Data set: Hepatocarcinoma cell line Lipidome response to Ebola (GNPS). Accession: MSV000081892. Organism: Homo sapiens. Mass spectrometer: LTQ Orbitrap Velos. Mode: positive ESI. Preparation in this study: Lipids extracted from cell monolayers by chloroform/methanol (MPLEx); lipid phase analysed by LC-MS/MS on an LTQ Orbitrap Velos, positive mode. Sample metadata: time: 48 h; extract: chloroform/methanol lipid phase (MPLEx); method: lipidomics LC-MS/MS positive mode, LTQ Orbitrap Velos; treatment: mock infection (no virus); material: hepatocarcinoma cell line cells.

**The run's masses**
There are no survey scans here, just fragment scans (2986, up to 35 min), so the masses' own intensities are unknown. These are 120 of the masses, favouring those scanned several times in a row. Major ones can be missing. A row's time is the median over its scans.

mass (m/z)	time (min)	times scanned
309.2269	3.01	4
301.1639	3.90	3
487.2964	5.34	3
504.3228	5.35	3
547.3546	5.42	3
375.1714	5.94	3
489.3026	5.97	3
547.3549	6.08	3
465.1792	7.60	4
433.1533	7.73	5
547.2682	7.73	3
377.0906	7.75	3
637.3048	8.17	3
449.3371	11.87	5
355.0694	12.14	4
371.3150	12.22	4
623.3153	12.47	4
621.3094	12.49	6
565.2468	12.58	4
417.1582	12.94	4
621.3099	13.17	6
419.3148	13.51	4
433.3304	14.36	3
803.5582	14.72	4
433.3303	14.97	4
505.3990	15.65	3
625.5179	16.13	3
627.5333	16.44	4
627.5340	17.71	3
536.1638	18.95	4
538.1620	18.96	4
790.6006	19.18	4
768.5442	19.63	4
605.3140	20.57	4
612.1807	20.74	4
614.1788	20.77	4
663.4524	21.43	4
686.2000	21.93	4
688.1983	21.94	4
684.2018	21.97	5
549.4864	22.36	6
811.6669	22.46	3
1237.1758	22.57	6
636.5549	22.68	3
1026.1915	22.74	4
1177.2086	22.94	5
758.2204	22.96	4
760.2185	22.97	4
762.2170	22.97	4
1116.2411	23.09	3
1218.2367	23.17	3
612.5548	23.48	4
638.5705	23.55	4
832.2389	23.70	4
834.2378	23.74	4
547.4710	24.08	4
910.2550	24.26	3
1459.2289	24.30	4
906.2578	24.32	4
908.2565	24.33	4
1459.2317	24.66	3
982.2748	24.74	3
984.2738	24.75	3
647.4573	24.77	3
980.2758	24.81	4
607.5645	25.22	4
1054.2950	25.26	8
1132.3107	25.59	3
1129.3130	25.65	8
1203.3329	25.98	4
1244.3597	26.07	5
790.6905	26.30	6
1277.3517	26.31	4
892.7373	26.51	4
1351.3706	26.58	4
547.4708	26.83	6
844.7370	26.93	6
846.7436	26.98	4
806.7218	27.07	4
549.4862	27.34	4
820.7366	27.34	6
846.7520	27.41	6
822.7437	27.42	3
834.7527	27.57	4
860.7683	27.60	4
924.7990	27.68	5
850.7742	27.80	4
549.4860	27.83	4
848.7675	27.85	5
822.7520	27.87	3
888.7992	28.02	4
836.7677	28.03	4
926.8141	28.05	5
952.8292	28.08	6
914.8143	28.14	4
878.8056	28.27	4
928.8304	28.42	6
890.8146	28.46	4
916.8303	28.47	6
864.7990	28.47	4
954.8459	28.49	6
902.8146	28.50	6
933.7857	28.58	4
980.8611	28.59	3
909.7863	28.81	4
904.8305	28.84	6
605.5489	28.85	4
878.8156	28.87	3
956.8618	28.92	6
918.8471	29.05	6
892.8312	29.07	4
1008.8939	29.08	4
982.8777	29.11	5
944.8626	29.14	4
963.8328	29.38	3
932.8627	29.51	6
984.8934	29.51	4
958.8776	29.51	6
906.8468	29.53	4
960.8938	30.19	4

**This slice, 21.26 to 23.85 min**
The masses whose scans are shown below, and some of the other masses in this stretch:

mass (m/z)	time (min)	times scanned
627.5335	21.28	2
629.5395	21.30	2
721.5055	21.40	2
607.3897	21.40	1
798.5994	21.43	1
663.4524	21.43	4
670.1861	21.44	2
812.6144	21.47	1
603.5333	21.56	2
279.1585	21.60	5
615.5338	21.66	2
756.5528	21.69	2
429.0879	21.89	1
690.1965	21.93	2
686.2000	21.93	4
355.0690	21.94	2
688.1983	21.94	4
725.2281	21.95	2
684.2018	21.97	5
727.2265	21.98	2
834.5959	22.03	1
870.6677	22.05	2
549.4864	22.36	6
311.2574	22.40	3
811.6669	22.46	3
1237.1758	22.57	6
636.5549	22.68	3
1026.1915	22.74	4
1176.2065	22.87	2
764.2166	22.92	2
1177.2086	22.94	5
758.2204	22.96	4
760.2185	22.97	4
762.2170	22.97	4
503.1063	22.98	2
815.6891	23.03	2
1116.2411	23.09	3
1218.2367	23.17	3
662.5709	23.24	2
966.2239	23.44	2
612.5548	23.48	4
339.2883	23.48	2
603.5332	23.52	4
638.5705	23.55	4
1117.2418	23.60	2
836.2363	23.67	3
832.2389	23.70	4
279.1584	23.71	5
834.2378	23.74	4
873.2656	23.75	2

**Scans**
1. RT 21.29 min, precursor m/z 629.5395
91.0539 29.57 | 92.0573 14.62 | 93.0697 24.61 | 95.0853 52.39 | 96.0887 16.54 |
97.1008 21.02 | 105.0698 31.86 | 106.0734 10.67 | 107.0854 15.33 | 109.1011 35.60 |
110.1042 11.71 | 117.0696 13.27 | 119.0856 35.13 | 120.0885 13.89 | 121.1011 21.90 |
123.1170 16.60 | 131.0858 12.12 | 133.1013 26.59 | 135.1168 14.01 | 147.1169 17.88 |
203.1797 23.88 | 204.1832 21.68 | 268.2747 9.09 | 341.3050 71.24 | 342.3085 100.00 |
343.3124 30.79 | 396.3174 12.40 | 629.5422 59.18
Best ion formula, uncertain: C41H71O4+. (p = 0.84) Class: Glycerolipids. The selected precursor is its M+2 isotope peak.

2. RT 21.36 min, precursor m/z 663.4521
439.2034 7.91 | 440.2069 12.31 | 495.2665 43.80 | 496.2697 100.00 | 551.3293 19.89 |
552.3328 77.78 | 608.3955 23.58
[M+H]+ of C42H63O4P, probably Tris(2,4-di-tert-butylphenyl)phosphate, CC(C)(C)c1ccc(OP(=O)(Oc2ccc(C(C)(C)C)cc2C(C)(C)C)Oc2ccc(C(C)(C)C)cc2C(C)(C)C)c(C(C)(C)C)c1.

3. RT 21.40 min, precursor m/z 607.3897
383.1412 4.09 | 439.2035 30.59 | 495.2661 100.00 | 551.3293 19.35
Ion C38H56O4P+, likely [M+H]+ of C38H55O4P; structure open. (p = 0.88). Class: Organic phosphoric acids and derivatives.
Chance of each structure for C38H55O4P [M+H]+: CC(C)(C)c1ccc(OP(=O)(Oc2ccc(C(C)(C)C)cc2C(C)(C)C)Oc2ccc(C(C)(C)C)cc2C(C)(C)C)cc1 (in silico): 0.16; (2-tert-butylphenyl) bis(2,4-ditert-butylphenyl) phosphate, CC(C)(C)c1ccc(OP(=O)(Oc2ccccc2C(C)(C)C)Oc2ccc(C(C)(C)C)cc2C(C)(C)C)c(C(C)(C)C)c1: 0.04; other: 0.80
Assigned peaks: 551.3293 C34H48O4P+ (C4H8 lost); 495.2661 C30H40O4P+; 439.2035 C26H32O4P+; 383.1412 C22H24O4P+

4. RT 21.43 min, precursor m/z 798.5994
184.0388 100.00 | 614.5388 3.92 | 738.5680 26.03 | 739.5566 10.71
Ion C45H85NO8P+, likely [M+H]+ of C45H84NO8P; structure open. (p = 0.72). Class: Glycerophospholipids.
Assigned peaks: 184.0388 C11H6NO2+

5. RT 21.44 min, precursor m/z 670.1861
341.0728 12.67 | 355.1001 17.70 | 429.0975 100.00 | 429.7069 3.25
Reads as siloxane background ion. This scan alone may not settle the call. (p = 0.93)

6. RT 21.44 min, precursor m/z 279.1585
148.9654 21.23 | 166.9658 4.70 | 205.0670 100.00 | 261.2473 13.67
Best ion formula, uncertain: C16H23O4+. Much of the strong signal is not assigned to this ion.

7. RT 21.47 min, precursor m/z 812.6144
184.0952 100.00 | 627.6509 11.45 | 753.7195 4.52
Best ion formula, uncertain: C46H87NO8P+.

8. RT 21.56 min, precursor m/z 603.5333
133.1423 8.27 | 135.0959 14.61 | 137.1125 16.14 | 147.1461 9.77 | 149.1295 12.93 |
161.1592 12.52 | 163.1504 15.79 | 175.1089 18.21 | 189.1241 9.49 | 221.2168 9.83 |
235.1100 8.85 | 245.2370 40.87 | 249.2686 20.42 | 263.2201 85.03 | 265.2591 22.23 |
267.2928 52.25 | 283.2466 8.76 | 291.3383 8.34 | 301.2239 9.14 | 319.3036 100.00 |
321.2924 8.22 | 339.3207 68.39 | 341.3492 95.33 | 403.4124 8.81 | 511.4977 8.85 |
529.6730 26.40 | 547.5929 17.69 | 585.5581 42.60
Best ion formula, uncertain: C39H71O4+.

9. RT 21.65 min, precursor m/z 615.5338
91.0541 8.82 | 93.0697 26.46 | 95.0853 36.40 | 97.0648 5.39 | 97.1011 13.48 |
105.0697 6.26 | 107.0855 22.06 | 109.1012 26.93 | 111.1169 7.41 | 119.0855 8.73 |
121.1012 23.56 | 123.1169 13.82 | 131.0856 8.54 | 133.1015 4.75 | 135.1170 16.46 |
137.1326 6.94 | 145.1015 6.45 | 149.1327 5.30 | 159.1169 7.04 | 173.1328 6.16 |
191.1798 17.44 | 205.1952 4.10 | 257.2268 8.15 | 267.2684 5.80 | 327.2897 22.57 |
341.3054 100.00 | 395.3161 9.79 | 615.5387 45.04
Best ion formula, uncertain: C40H71O4+. (p = 0.87). Class: Glycerolipids.
Assigned peaks: 615.5387 precursor; 395.3161 C24H43O4+; 341.3054 C21H41O3+; 327.2897 C20H39O3+; 267.2684 C18H35O+; 257.2268 C19H29+; 205.1952 C15H25+; 191.1798 C14H23+; 173.1328 C13H17+; 159.1169 C12H15+; 149.1327 C11H17+; 145.1015 C11H13+; 137.1326 C10H17+; 135.1170 C10H15+; 133.1015 C10H13+; 131.0856 C10H11+; 123.1169 C9H15+; 121.1012 C9H13+; 119.0855 C9H11+; 111.1169 C8H15+; 109.1012 C8H13+; 107.0855 C8H11+; 105.0697 C8H9+; 97.1011 C7H13+; 97.0648 C6H9O+; 95.0853 C7H11+; 93.0697 C7H9+; 91.0541 C7H7+

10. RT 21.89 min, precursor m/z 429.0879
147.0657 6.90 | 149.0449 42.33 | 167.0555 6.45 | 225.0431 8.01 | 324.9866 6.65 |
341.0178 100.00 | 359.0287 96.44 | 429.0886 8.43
Reads as siloxane background ion. (p = 0.95)

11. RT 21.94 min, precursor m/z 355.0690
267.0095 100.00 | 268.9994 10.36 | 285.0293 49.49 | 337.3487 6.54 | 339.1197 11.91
Reads as siloxane background ion. This scan alone may not settle the call. (p = 0.93)

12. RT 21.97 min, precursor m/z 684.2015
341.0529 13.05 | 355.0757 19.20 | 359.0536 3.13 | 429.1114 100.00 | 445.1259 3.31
Reads as siloxane background ion. This scan alone may not settle the call. (p = 0.93)

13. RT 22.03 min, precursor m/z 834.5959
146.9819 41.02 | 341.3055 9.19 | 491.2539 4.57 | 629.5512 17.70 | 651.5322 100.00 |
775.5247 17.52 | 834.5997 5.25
Best ion formula, uncertain: C46H86NNaO8P+. (p = 0.59). Class: Glycerophospholipids.
Assigned peaks: 834.5997 precursor; 775.5247 C43H77NaO8P+ (C3H9N lost); 629.5512 C41H73O4+; 491.2539 C25H41NaO6P+; 341.3055 C21H41O3+; 146.9819 C2H5NaO4P+

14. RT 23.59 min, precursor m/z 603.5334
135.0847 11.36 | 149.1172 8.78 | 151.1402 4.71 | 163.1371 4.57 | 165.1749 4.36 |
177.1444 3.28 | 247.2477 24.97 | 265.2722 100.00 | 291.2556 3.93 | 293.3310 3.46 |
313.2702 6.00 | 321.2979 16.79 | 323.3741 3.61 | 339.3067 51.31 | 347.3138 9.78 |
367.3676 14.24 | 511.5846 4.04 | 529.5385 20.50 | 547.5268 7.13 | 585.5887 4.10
Best ion formula, uncertain: C39H71O4+. Much of the strong signal is not assigned to this ion.

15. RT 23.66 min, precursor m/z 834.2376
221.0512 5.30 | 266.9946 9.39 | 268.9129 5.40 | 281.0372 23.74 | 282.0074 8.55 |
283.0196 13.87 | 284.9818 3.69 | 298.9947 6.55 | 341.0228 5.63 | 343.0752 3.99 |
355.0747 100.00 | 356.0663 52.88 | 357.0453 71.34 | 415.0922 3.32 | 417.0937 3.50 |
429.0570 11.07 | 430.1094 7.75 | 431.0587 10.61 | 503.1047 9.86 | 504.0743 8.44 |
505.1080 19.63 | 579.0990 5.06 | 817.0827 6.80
Reads as siloxane background ion. This scan alone may not settle the call. (p = 0.93)

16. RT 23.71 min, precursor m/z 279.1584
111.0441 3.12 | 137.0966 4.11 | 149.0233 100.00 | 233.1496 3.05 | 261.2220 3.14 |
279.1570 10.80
Ion C16H23O4+, likely [M+H]+ of C16H22O4; structure open. (p = 0.90). Class: Benzene and substituted derivatives. This scan alone may not settle the call.
Chance of each structure for C16H22O4 [M+H]+: Dibutyl phthalate, CCCCOC(=O)c1ccccc1C(=O)OCCCC: 0.29; Diisobutyl phthalate, CC(C)COC(=O)c1ccccc1C(=O)OCC(C)C: 0.07; Octyl hydrogen phthalate, CCCCCCCCOC(=O)c1ccccc1C(=O)O: 0.06; other: 0.58
Assigned peaks: 279.1570 precursor; 149.0233 C8H5O3+; 137.0966 C9H13O+

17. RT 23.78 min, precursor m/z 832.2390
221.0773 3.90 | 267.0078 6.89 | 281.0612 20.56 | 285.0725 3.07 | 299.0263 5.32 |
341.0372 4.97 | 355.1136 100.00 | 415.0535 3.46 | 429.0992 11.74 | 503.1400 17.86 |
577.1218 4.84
Reads as siloxane background ion. This scan alone may not settle the call. (p = 0.93)

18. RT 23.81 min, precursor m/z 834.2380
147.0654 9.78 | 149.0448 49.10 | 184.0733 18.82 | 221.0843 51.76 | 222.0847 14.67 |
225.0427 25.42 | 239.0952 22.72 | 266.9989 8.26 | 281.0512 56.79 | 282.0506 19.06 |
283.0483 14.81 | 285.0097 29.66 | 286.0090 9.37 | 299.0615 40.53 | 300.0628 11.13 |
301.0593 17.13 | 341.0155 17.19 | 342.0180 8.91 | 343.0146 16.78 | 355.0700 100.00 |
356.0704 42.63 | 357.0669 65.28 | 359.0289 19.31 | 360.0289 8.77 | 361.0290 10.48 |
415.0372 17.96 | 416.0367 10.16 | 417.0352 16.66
Small ions: 149.0448 C5H9O5+, 147.0654 C6H11O4+. No formula scored well. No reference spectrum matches.

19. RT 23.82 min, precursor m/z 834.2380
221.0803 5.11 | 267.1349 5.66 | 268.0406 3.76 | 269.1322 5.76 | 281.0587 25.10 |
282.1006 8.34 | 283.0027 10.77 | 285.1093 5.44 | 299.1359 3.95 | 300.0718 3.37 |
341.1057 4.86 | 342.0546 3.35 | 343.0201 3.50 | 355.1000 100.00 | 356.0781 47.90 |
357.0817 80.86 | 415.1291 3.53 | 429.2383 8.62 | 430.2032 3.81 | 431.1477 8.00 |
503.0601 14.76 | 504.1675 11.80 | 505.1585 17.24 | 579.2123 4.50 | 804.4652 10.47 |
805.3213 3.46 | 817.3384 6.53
Reads as siloxane background ion. This scan alone may not settle the call. (p = 0.93)

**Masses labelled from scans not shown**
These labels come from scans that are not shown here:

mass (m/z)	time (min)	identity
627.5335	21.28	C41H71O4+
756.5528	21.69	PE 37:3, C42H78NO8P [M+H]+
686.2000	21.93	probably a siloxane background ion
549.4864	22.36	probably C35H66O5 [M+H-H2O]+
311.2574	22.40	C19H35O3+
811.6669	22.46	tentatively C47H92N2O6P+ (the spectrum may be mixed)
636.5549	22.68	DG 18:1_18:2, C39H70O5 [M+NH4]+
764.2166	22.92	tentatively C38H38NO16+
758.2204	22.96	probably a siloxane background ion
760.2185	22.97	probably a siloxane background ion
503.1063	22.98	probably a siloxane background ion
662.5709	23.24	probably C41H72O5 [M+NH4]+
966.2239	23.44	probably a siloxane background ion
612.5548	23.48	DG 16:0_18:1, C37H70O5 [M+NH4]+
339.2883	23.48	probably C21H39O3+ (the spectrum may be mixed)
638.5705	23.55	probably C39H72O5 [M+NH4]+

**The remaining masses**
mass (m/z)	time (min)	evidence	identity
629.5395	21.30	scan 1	perhaps an isotope peak of C41H71O4+
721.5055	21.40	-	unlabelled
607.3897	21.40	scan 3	probably C38H55O4P [M+H]+
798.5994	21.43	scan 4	probably C45H84NO8P [M+H]+
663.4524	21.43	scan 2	likely Tris(2,4-di-tert-butylphenyl)phosphate, C42H63O4P [M+H]+, usually a lab contaminant
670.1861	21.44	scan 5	probably a siloxane background ion
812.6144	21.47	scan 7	tentatively C46H87NO8P+
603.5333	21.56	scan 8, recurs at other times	tentatively C39H71O4+ (perhaps background, or a peak's tail)
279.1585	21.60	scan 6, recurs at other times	tentatively C16H23O4+ (the spectrum may be mixed) (perhaps background, or a peak's tail)
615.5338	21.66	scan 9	tentatively C40H71O4+
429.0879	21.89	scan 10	probably a siloxane background ion
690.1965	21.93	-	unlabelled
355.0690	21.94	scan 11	probably a siloxane background ion
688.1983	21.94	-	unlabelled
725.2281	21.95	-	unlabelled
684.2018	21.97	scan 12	probably a siloxane background ion
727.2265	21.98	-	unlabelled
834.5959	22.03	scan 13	tentatively C46H86NNaO8P+
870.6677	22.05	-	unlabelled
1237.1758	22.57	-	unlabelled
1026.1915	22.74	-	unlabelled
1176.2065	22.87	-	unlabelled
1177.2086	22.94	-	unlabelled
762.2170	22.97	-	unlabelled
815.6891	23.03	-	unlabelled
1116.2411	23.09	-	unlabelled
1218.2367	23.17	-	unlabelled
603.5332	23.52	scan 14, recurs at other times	tentatively C39H71O4+ (the spectrum may be mixed) (perhaps background, or a peak's tail)
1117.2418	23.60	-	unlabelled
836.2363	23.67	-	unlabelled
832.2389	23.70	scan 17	probably a siloxane background ion
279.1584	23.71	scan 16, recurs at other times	probably C16H22O4 [M+H]+ (perhaps background, or a peak's tail)
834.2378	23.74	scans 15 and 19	probably a siloxane background ion
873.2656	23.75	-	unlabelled